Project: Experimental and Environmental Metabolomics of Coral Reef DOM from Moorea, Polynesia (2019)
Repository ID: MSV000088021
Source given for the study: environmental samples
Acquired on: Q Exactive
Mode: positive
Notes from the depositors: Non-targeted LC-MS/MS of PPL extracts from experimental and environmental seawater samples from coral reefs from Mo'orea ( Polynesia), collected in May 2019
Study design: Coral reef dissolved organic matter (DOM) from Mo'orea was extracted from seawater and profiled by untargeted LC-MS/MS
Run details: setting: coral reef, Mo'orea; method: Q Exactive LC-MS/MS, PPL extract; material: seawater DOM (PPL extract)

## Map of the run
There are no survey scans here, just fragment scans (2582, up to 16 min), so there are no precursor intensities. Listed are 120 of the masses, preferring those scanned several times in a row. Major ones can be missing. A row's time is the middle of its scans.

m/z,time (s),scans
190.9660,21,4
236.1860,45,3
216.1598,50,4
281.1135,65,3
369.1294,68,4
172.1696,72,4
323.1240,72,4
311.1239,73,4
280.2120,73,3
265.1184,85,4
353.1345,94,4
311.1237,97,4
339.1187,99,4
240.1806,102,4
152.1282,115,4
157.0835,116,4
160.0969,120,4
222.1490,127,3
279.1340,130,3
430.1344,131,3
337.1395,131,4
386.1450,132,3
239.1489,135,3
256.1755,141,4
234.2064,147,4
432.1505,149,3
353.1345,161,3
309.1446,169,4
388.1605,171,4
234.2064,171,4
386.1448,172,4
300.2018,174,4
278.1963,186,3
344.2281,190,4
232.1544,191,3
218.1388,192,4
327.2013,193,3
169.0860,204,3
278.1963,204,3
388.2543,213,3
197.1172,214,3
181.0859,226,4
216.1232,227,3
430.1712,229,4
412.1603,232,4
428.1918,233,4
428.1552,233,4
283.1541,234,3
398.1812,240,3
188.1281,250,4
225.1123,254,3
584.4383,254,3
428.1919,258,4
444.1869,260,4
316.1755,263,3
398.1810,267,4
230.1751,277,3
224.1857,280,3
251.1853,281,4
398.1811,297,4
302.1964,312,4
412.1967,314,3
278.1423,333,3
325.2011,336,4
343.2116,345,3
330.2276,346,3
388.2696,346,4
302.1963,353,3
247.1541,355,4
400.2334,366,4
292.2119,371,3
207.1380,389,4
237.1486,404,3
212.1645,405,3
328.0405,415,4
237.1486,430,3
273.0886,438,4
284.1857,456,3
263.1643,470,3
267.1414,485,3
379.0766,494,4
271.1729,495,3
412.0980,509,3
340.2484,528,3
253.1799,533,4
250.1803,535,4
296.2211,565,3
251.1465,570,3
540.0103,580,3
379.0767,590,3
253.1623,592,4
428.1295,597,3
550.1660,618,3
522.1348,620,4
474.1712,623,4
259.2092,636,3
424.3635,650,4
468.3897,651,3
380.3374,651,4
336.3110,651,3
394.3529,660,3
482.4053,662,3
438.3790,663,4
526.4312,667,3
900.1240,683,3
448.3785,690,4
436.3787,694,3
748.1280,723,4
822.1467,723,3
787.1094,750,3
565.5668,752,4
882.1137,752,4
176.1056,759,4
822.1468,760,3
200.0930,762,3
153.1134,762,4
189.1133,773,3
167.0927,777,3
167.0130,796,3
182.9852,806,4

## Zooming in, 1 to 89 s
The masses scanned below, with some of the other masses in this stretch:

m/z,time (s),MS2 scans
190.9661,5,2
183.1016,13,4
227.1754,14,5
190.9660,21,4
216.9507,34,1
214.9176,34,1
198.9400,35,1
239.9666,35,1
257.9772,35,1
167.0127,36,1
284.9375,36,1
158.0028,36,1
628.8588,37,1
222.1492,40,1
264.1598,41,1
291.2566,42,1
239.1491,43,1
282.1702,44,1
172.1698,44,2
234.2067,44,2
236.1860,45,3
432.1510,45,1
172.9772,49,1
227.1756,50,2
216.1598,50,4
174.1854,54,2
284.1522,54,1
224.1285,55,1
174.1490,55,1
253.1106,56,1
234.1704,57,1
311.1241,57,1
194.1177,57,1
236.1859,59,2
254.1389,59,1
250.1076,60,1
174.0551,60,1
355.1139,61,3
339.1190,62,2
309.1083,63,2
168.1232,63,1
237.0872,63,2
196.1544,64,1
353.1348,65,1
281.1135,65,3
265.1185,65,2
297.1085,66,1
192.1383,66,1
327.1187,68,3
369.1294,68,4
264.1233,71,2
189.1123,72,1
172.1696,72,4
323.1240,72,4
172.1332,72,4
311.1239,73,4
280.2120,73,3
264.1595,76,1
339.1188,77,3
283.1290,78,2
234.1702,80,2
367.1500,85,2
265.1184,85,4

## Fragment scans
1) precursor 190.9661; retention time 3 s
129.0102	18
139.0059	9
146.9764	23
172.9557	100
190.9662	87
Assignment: Likely formula C7H4Cl2O2 ([M+H]+, ion C7H5Cl2O2+). Likely class: Benzene and substituted derivatives.
Ranked candidates for C7H4Cl2O2 [M+H]+: 30% 2,4-Dichlorobenzoic acid, O=C(O)c1ccc(Cl)cc1Cl; 10% 2,6-dichlorobenzoic acid, O=C(O)c1c(Cl)cccc1Cl; 9% 2,5-dichlorobenzoic acid, O=C(O)c1cc(Cl)ccc1Cl; 5% 3,4-dichlorobenzoic acid, O=C(O)c1ccc(Cl)c(Cl)c1; 5% 2,3-dichlorobenzoic acid, O=C(O)c1cccc(Cl)c1Cl; 41% none of these
Annotated peaks: 190.9662 = precursor; 172.9557 = C7H3Cl2O+ (H2O lost); 146.9764 = C6H5Cl2+ (CO2 lost)

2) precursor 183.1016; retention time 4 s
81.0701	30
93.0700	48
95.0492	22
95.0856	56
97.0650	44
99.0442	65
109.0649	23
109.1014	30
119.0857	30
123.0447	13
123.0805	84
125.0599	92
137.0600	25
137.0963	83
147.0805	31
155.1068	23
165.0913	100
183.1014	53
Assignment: The ion is C10H15O3+.
Annotated peaks: 183.1014 = precursor; 165.0913 = C10H13O2+ (H2O lost); 155.1068 = C9H15O2+ (CO lost); 147.0805 = C10H11O+ (2 H2O lost); 137.0963 = C9H13O+ (CH2O2 lost); 137.0600 = C8H9O2+ (C2H6O lost); 125.0599 = C7H9O2+ (C3H6O lost); 123.0805 = C8H11O+ (C2H4O2 lost); 123.0447 = C7H7O2+ (C3H8O lost); 119.0857 = C9H11+ (CH2O2 + H2O lost); 109.1014 = C8H13+ (C2H2O3 lost); 109.0649 = C7H9O+ (C3H6O2 lost); 99.0442 = C5H7O2+ (C5H8O lost); 97.0650 = C6H9O+ (C4H6O2 lost); 95.0856 = C7H11+ (C3H4O3 lost); 95.0492 = C6H7O+ (C4H8O2 lost); 93.0700 = C7H9+ (C3H6O3 lost); 81.0701 = C6H9+ (C4H6O3 lost)

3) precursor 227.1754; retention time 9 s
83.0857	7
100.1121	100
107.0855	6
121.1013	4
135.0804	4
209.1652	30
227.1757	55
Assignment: The ion is C12H23N2O2+.
Annotated peaks: 227.1757 = precursor; 209.1652 = C12H21N2O+ (H2O lost); 135.0804 = C9H11O+; 107.0855 = C8H11+ (C4H12N2O2 lost); 100.1121 = C6H14N+ (C6H9NO2 lost); 83.0857 = C6H11+ (C6H12N2O2 lost)

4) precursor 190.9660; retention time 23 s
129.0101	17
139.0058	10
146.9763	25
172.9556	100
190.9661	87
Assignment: Likely formula C7H4Cl2O2 ([M+H]+, ion C7H5Cl2O2+). Likely class: Benzene and substituted derivatives.
Ranked candidates for C7H4Cl2O2 [M+H]+: 30% 2,4-Dichlorobenzoic acid, O=C(O)c1ccc(Cl)cc1Cl; 10% 2,6-dichlorobenzoic acid, O=C(O)c1c(Cl)cccc1Cl; 9% 2,5-dichlorobenzoic acid, O=C(O)c1cc(Cl)ccc1Cl; 5% 3,4-dichlorobenzoic acid, O=C(O)c1ccc(Cl)c(Cl)c1; 5% 2,3-dichlorobenzoic acid, O=C(O)c1cccc(Cl)c1Cl; 41% none of these
Annotated peaks: 190.9661 = precursor; 172.9556 = C7H3Cl2O+ (H2O lost); 146.9763 = C6H5Cl2+ (CO2 lost)

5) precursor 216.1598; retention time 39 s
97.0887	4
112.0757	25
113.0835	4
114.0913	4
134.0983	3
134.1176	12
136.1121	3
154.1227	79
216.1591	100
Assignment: The ion is C11H22NO3+.
Annotated peaks: 216.1591 = precursor; 154.1227 = C9H16NO+ (C2H6O2 lost); 136.1121 = C9H14N+; 134.1176 = C6H16NO2+ (C5H6O lost); 114.0913 = C6H12NO+ (C5H10O2 lost); 112.0757 = C6H10NO+ (C5H12O2 lost)

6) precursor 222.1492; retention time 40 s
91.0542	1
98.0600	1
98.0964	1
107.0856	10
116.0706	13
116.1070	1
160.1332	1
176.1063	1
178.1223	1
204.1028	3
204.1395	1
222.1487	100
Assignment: The ion is C13H20NO2+.
Annotated peaks: 222.1487 = precursor; 178.1223 = C11H16NO+ (C2H4O lost); 176.1063 = C11H14NO+ (C2H6O lost); 116.1070 = C6H14NO+ (C7H6O lost); 116.0706 = C5H10NO2+ (C8H10 lost); 107.0856 = C8H11+ (C5H9NO2 lost); 98.0964 = C6H12N+ (C7H8O2 lost); 98.0600 = C5H8NO+ (C8H12O lost); 91.0542 = C7H7+ (C6H13NO2 lost)

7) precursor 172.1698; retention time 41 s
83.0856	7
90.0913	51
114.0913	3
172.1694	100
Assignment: Likely formula C10H21NO ([M+H]+, ion C10H22NO+).
Annotated peaks: 172.1694 = precursor; 114.0913 = C6H12NO+ (C4H10 lost); 90.0913 = C4H12NO+ (C6H10 lost); 83.0856 = C6H11+ (C4H11NO lost)

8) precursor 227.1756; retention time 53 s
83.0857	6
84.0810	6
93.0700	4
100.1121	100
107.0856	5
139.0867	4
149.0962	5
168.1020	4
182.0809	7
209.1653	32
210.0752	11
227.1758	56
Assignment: Ion formula probably C12H23N2O2+.
Annotated peaks: 227.1758 = precursor; 209.1653 = C12H21N2O+ (H2O lost); 168.1020 = C9H14NO2+ (C3H9N lost); 149.0962 = C10H13O+; 139.0867 = C7H11N2O+ (C5H12O lost); 107.0856 = C8H11+ (C4H12N2O2 lost); 100.1121 = C6H14N+ (C6H9NO2 lost); 93.0700 = C7H9+ (C5H14N2O2 lost); 84.0810 = C5H10N+ (C7H13NO2 lost); 83.0857 = C6H11+ (C6H12N2O2 lost)

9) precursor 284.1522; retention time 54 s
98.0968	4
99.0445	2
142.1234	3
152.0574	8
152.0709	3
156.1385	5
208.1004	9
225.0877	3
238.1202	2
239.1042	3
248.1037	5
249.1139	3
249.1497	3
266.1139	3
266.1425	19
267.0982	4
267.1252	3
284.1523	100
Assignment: Ion formula probably C11H26NO5S+. This scan alone may not settle the call.
Annotated peaks: 284.1523 = precursor; 267.1252 = C11H23O5S+ (NH3 lost); 266.1425 = C11H24NO4S+ (H2O lost); 208.1004 = C8H18NO3S+ (C3H8O2 lost); 156.1385 = C9H18NO+; 152.0709 = C8H10NO2+; 142.1234 = C8H16NO+; 99.0445 = C5H7O2+; 98.0968 = C6H12N+

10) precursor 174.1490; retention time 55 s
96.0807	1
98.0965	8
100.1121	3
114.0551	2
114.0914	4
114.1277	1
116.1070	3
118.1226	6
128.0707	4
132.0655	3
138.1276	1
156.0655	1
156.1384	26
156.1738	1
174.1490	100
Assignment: The ion is C9H20NO2+.
Annotated peaks: 174.1490 = precursor; 156.1384 = C9H18NO+ (H2O lost); 138.1276 = C9H16N+ (2 H2O lost); 118.1226 = C6H16NO+ (C3H4O lost); 116.1070 = C6H14NO+ (C3H6O lost); 114.1277 = C7H16N+ (C2H4O2 lost); 114.0914 = C6H12NO+ (C3H8O lost); 100.1121 = C6H14N+ (C3H6O2 lost); 98.0965 = C6H12N+ (C3H8O2 lost); 96.0807 = C6H10N+

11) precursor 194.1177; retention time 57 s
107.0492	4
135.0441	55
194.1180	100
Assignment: The ion is C11H16NO2+.
Annotated peaks: 194.1180 = precursor; 135.0441 = C8H7O2+ (C3H9N lost); 107.0492 = C7H7O+ (C4H9NO lost)

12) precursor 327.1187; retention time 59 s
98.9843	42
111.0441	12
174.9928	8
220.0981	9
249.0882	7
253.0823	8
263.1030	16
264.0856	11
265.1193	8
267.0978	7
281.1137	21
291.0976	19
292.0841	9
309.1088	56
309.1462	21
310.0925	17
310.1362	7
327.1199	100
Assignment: The ion is C14H19N2O7+.
Annotated peaks: 327.1199 = precursor; 310.0925 = C14H16NO7+ (NH3 lost); 309.1088 = C14H17N2O6+ (H2O lost); 291.0976 = C14H15N2O5+ (2 H2O lost); 281.1137 = C13H17N2O5+ (CH2O2 lost); 267.0978 = C12H15N2O5+ (C2H4O2 lost); 265.1193 = C13H17N2O4+ (CH2O3 lost); 263.1030 = C13H15N2O4+ (CH2O2 + H2O lost); 253.0823 = C11H13N2O5+ (C3H6O2 lost); 111.0441 = C6H7O2+

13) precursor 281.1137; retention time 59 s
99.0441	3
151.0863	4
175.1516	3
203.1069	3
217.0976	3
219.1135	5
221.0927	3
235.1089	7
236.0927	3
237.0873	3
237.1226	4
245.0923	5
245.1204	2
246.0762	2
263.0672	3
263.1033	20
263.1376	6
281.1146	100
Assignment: The ion is C13H17N2O5+.
Annotated peaks: 281.1146 = precursor; 263.1033 = C13H15N2O4+ (H2O lost); 246.0762 = C13H12NO4+ (H2O + NH3 lost); 245.0923 = C13H13N2O3+ (2 H2O lost); 237.1226 = C12H17N2O3+ (CO2 lost); 237.0873 = C11H13N2O4+ (C2H4O lost); 236.0927 = C12H14NO4+ (CH3NO lost); 221.0927 = C11H13N2O3+ (C2H4O2 lost); 219.1135 = C12H15N2O2+ (CH2O3 lost); 217.0976 = C12H13N2O2+ (CH2O2 + H2O lost); 151.0863 = C8H11N2O+ (C5H6O4 lost); 99.0441 = C5H7O2+ (C8H10N2O3 lost)

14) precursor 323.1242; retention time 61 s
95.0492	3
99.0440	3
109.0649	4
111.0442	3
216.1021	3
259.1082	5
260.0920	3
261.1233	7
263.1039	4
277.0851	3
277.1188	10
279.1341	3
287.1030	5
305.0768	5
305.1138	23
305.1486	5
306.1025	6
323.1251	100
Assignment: The ion is C15H19N2O6+.
Annotated peaks: 323.1251 = precursor; 305.1138 = C15H17N2O5+ (H2O lost); 287.1030 = C15H15N2O4+ (2 H2O lost); 279.1341 = C14H19N2O4+ (CO2 lost); 277.1188 = C14H17N2O4+ (CH2O2 lost); 261.1233 = C14H17N2O3+ (CH2O3 lost); 260.0920 = C14H14NO4+ (CH5NO2 lost); 259.1082 = C14H15N2O3+ (CH2O2 + H2O lost); 216.1021 = C13H14NO2+ (C2H5NO4 lost); 111.0442 = C6H7O2+; 109.0649 = C7H9O+; 99.0440 = C5H7O2+; 95.0492 = C6H7O+

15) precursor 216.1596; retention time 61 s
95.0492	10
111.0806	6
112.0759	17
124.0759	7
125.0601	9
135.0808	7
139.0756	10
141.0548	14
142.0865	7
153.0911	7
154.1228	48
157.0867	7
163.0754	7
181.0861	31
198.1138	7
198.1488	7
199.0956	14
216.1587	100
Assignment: The ion is C11H22NO3+.
Annotated peaks: 216.1587 = precursor; 198.1488 = C11H20NO2+ (H2O lost); 157.0867 = C8H13O3+ (C3H9N lost); 154.1228 = C9H16NO+ (C2H6O2 lost); 153.0911 = C9H13O2+; 142.0865 = C7H12NO2+ (C4H10O lost); 139.0756 = C8H11O2+; 135.0808 = C9H11O+; 112.0759 = C6H10NO+ (C5H12O2 lost); 111.0806 = C7H11O+ (C4H11NO2 lost); 95.0492 = C6H7O+

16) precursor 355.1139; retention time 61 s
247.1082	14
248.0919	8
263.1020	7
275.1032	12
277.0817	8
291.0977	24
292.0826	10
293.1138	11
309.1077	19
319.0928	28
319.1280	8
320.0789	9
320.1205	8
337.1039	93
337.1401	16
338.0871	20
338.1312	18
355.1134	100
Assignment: Likely formula C15H18N2O8 ([M+H]+, ion C15H19N2O8+).
Annotated peaks: 355.1134 = precursor; 338.0871 = C15H16NO8+ (NH3 lost); 337.1039 = C15H17N2O7+ (H2O lost); 319.0928 = C15H15N2O6+ (2 H2O lost); 309.1077 = C14H17N2O6+ (CH2O2 lost); 293.1138 = C14H17N2O5+ (CH2O3 lost); 292.0826 = C14H14NO6+ (CH5NO2 lost); 291.0977 = C14H15N2O5+ (CH2O2 + H2O lost); 277.0817 = C13H13N2O5+ (C2H6O3 lost); 275.1032 = C14H15N2O4+ (CH4O4 lost); 263.1020 = C13H15N2O4+ (C2H4O4 lost); 248.0919 = C13H14NO4+ (C2H5NO4 lost); 247.1082 = C13H15N2O3+ (C2H4O5 lost)

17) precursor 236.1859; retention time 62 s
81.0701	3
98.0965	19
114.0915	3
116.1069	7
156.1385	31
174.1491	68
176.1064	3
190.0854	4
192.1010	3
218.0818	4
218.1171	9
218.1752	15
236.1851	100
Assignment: The ion is C11H26NO4+.
Annotated peaks: 236.1851 = precursor; 218.1752 = C11H24NO3+ (H2O lost); 174.1491 = C9H20NO2+ (C2H6O2 lost); 156.1385 = C9H18NO+; 116.1069 = C6H14NO+ (C5H12O3 lost); 114.0915 = C6H12NO+; 98.0965 = C6H12N+; 81.0701 = C6H9+

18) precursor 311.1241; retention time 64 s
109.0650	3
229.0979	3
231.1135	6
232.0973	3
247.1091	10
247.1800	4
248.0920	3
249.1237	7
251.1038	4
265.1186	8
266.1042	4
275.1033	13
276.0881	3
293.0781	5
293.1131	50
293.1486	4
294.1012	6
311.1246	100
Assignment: Likely formula C14H18N2O6 ([M+H]+, ion C14H19N2O6+).
Annotated peaks: 311.1246 = precursor; 293.1131 = C14H17N2O5+ (H2O lost); 275.1033 = C14H15N2O4+ (2 H2O lost); 265.1186 = C13H17N2O4+ (CH2O2 lost); 251.1038 = C12H15N2O4+ (C2H4O2 lost); 249.1237 = C13H17N2O3+ (CH2O3 lost); 248.0920 = C13H14NO4+ (CH5NO2 lost); 232.0973 = C13H14NO3+ (CH5NO3 lost); 231.1135 = C13H15N2O2+ (CH4O4 lost); 229.0979 = C13H13N2O2+; 109.0650 = C7H9O+

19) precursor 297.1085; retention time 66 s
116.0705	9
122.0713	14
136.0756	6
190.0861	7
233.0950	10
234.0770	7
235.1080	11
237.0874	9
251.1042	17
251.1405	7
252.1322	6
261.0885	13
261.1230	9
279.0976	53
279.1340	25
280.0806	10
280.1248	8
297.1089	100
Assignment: The ion is C13H17N2O6+.
Annotated peaks: 297.1089 = precursor; 279.0976 = C13H15N2O5+ (H2O lost); 237.0874 = C11H13N2O4+ (C2H4O2 lost); 235.1080 = C12H15N2O3+ (CH2O3 lost); 234.0770 = C12H12NO4+ (CH5NO2 lost); 190.0861 = C11H12NO2+ (C2H5NO4 lost); 136.0756 = C8H10NO+ (C5H7NO5 lost); 116.0705 = C5H10NO2+ (C8H7NO4 lost)

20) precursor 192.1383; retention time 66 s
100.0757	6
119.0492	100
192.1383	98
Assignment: [M+H]+, C12H17NO, CCN(CC)C(=O)c1cccc(C)c1, DEET [level 2]. Belongs to Benzene and substituted derivatives.
Annotated peaks: 192.1383 = precursor; 119.0492 = C8H7O+ from *C(=O)c1cccc(C)c1; 100.0757 = C5H10NO+ from *C(=O)N(CC)CC

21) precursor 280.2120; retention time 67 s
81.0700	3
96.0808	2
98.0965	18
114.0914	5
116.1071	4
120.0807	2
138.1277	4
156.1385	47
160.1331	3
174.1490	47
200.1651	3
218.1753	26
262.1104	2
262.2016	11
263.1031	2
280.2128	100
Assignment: The ion is C13H30NO5+.
Annotated peaks: 280.2128 = precursor; 262.2016 = C13H28NO4+ (H2O lost); 218.1753 = C11H24NO3+ (C2H6O2 lost); 200.1651 = C11H22NO2+; 174.1490 = C9H20NO2+ (C4H10O3 lost); 160.1331 = C8H18NO2+ (C5H12O3 lost); 138.1277 = C9H16N+; 120.0807 = C8H10N+; 116.1071 = C6H14NO+ (C7H16O4 lost); 114.0914 = C6H12NO+; 98.0965 = C6H12N+; 96.0808 = C6H10N+; 81.0700 = C6H9+

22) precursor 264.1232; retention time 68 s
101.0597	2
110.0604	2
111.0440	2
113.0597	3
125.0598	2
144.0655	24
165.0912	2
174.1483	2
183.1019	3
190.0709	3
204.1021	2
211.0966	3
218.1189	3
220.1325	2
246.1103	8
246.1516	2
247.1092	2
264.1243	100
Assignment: The ion is C14H18NO4+.
Annotated peaks: 264.1243 = precursor; 220.1325 = C13H18NO2+ (CO2 lost); 211.0966 = C11H15O4+ (C3H3N lost); 204.1021 = C12H14NO2+ (C2H4O2 lost); 183.1019 = C10H15O3+ (C4H3NO lost); 165.0912 = C10H13O2+ (C4H5NO2 lost); 144.0655 = C6H10NO3+ (C8H8O lost); 125.0598 = C7H9O2+ (C7H9NO2 lost); 113.0597 = C6H9O2+ (C8H9NO2 lost); 111.0440 = C6H7O2+ (C8H11NO2 lost); 110.0604 = C6H8NO+ (C8H10O3 lost); 101.0597 = C5H9O2+ (C9H9NO2 lost)

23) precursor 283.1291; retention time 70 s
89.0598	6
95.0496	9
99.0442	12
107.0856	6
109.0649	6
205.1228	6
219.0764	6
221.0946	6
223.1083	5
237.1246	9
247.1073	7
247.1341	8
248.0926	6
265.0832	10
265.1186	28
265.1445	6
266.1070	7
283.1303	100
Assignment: The ion is C13H19N2O5+.
Annotated peaks: 283.1303 = precursor; 265.1186 = C13H17N2O4+ (H2O lost); 248.0926 = C13H14NO4+ (H2O + NH3 lost); 247.1073 = C13H15N2O3+ (2 H2O lost); 223.1083 = C11H15N2O3+ (C2H4O2 lost); 219.0764 = C11H11N2O3+; 109.0649 = C7H9O+ (C6H10N2O4 lost); 107.0856 = C8H11+ (C5H8N2O5 lost); 99.0442 = C5H7O2+ (C8H12N2O3 lost); 95.0496 = C6H7O+ (C7H12N2O4 lost); 89.0598 = C4H9O2+ (C9H10N2O3 lost)

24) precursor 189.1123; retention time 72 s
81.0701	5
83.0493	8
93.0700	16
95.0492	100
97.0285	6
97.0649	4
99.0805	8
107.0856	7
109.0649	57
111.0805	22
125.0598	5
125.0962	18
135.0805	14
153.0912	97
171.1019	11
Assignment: Likely formula C9H16O4 ([M+H]+, ion C9H17O4+).
Annotated peaks: 171.1019 = C9H15O3+ (H2O lost); 153.0912 = C9H13O2+ (2 H2O lost); 135.0805 = C9H11O+ (3 H2O lost); 125.0962 = C8H13O+ (CH2O2 + H2O lost); 125.0598 = C7H9O2+; 111.0805 = C7H11O+ (C2H6O3 lost); 109.0649 = C7H9O+; 107.0856 = C8H11+; 99.0805 = C6H11O+ (C3H6O3 lost); 97.0649 = C6H9O+ (C3H8O3 lost); 97.0285 = C5H5O2+; 95.0492 = C6H7O+; 93.0700 = C7H9+; 83.0493 = C5H7O+ (C4H10O3 lost); 81.0701 = C6H9+ (C3H8O4 lost)

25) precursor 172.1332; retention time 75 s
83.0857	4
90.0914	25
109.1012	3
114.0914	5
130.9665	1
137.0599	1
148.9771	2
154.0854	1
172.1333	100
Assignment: The ion is C9H18NO2+.
Annotated peaks: 172.1333 = precursor; 114.0914 = C6H12NO+ (C3H6O lost); 109.1012 = C8H13+ (CH5NO2 lost); 90.0914 = C4H12NO+ (C5H6O lost); 83.0857 = C6H11+ (C3H7NO2 lost)

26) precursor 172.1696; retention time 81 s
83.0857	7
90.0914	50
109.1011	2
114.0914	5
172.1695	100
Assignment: Likely formula C10H21NO ([M+H]+, ion C10H22NO+).
Annotated peaks: 172.1695 = precursor; 114.0914 = C6H12NO+ (C4H10 lost); 109.1011 = C8H13+; 90.0914 = C4H12NO+ (C6H10 lost); 83.0857 = C6H11+ (C4H11NO lost)

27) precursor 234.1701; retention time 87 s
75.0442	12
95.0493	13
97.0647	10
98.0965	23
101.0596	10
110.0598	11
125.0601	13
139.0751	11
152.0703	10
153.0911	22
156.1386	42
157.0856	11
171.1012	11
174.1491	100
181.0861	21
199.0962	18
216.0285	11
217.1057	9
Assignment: The ion is C11H24NO4+.
Annotated peaks: 174.1491 = C9H20NO2+ (C2H4O2 lost); 171.1012 = C9H15O3+; 157.0856 = C8H13O3+; 156.1386 = C9H18NO+ (C2H6O3 lost); 153.0911 = C9H13O2+; 139.0751 = C8H11O2+; 125.0601 = C7H9O2+; 110.0598 = C6H8NO+; 101.0596 = C5H9O2+ (C6H15NO2 lost); 98.0965 = C6H12N+ (C5H12O4 lost); 97.0647 = C6H9O+; 95.0493 = C6H7O+; 75.0442 = C3H7O2+ (C8H17NO2 lost)

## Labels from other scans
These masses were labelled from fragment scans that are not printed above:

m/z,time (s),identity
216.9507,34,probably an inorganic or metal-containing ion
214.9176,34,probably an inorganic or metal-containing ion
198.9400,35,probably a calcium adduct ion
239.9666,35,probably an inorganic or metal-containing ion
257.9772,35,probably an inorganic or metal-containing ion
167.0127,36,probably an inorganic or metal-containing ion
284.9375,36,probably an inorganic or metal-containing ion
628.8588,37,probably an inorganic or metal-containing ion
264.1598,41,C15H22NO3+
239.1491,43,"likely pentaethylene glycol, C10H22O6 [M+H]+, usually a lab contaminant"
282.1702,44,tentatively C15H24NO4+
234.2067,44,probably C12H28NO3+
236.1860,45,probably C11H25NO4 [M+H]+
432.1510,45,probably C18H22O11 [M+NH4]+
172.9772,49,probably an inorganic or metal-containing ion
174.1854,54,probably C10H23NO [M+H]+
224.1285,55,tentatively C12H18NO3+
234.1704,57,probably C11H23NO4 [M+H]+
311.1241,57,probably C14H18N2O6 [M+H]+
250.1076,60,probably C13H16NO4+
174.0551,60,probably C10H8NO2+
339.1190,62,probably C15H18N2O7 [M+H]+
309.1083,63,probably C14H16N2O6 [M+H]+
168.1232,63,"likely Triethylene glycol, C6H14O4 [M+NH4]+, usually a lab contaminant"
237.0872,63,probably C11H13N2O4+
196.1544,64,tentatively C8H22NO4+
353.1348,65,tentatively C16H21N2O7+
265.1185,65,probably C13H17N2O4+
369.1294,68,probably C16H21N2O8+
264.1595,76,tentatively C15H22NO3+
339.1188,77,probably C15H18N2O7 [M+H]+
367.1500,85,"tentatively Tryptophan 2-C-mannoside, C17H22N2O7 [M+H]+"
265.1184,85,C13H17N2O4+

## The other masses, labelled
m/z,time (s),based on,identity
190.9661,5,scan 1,probably C7H4Cl2O2 [M+H]+
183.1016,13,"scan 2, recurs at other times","C10H15O3+ (perhaps background, or a peak's tail)"
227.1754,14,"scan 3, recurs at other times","C12H23N2O2+ (perhaps background, or a peak's tail)"
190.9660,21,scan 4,probably C7H4Cl2O2 [M+H]+
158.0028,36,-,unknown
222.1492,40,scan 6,C13H20NO2+
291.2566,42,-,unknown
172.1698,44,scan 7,probably C10H21NO [M+H]+
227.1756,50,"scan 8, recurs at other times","tentatively C12H23N2O2+ (perhaps background, or a peak's tail)"
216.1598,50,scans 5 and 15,C11H22NO3+
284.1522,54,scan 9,tentatively C11H26NO5S+
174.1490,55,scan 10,C9H20NO2+
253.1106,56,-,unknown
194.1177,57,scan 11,C11H16NO2+
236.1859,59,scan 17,C11H26NO4+
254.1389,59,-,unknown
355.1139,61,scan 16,probably C15H18N2O8 [M+H]+
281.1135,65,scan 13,C13H17N2O5+
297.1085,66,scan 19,C13H17N2O6+
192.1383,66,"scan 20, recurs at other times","putatively DEET, C12H17NO [M+H]+ (perhaps background, or a peak's tail)"
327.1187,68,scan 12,C14H19N2O7+
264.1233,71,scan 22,C14H18NO4+
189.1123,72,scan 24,probably C9H16O4 [M+H]+
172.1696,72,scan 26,probably C10H21NO [M+H]+
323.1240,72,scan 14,C15H19N2O6+
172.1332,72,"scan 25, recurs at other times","C9H18NO2+ (perhaps background, or a peak's tail)"
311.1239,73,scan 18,probably C14H18N2O6 [M+H]+
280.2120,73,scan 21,C13H30NO5+
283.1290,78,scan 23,C13H19N2O5+
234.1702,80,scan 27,C11H24NO4+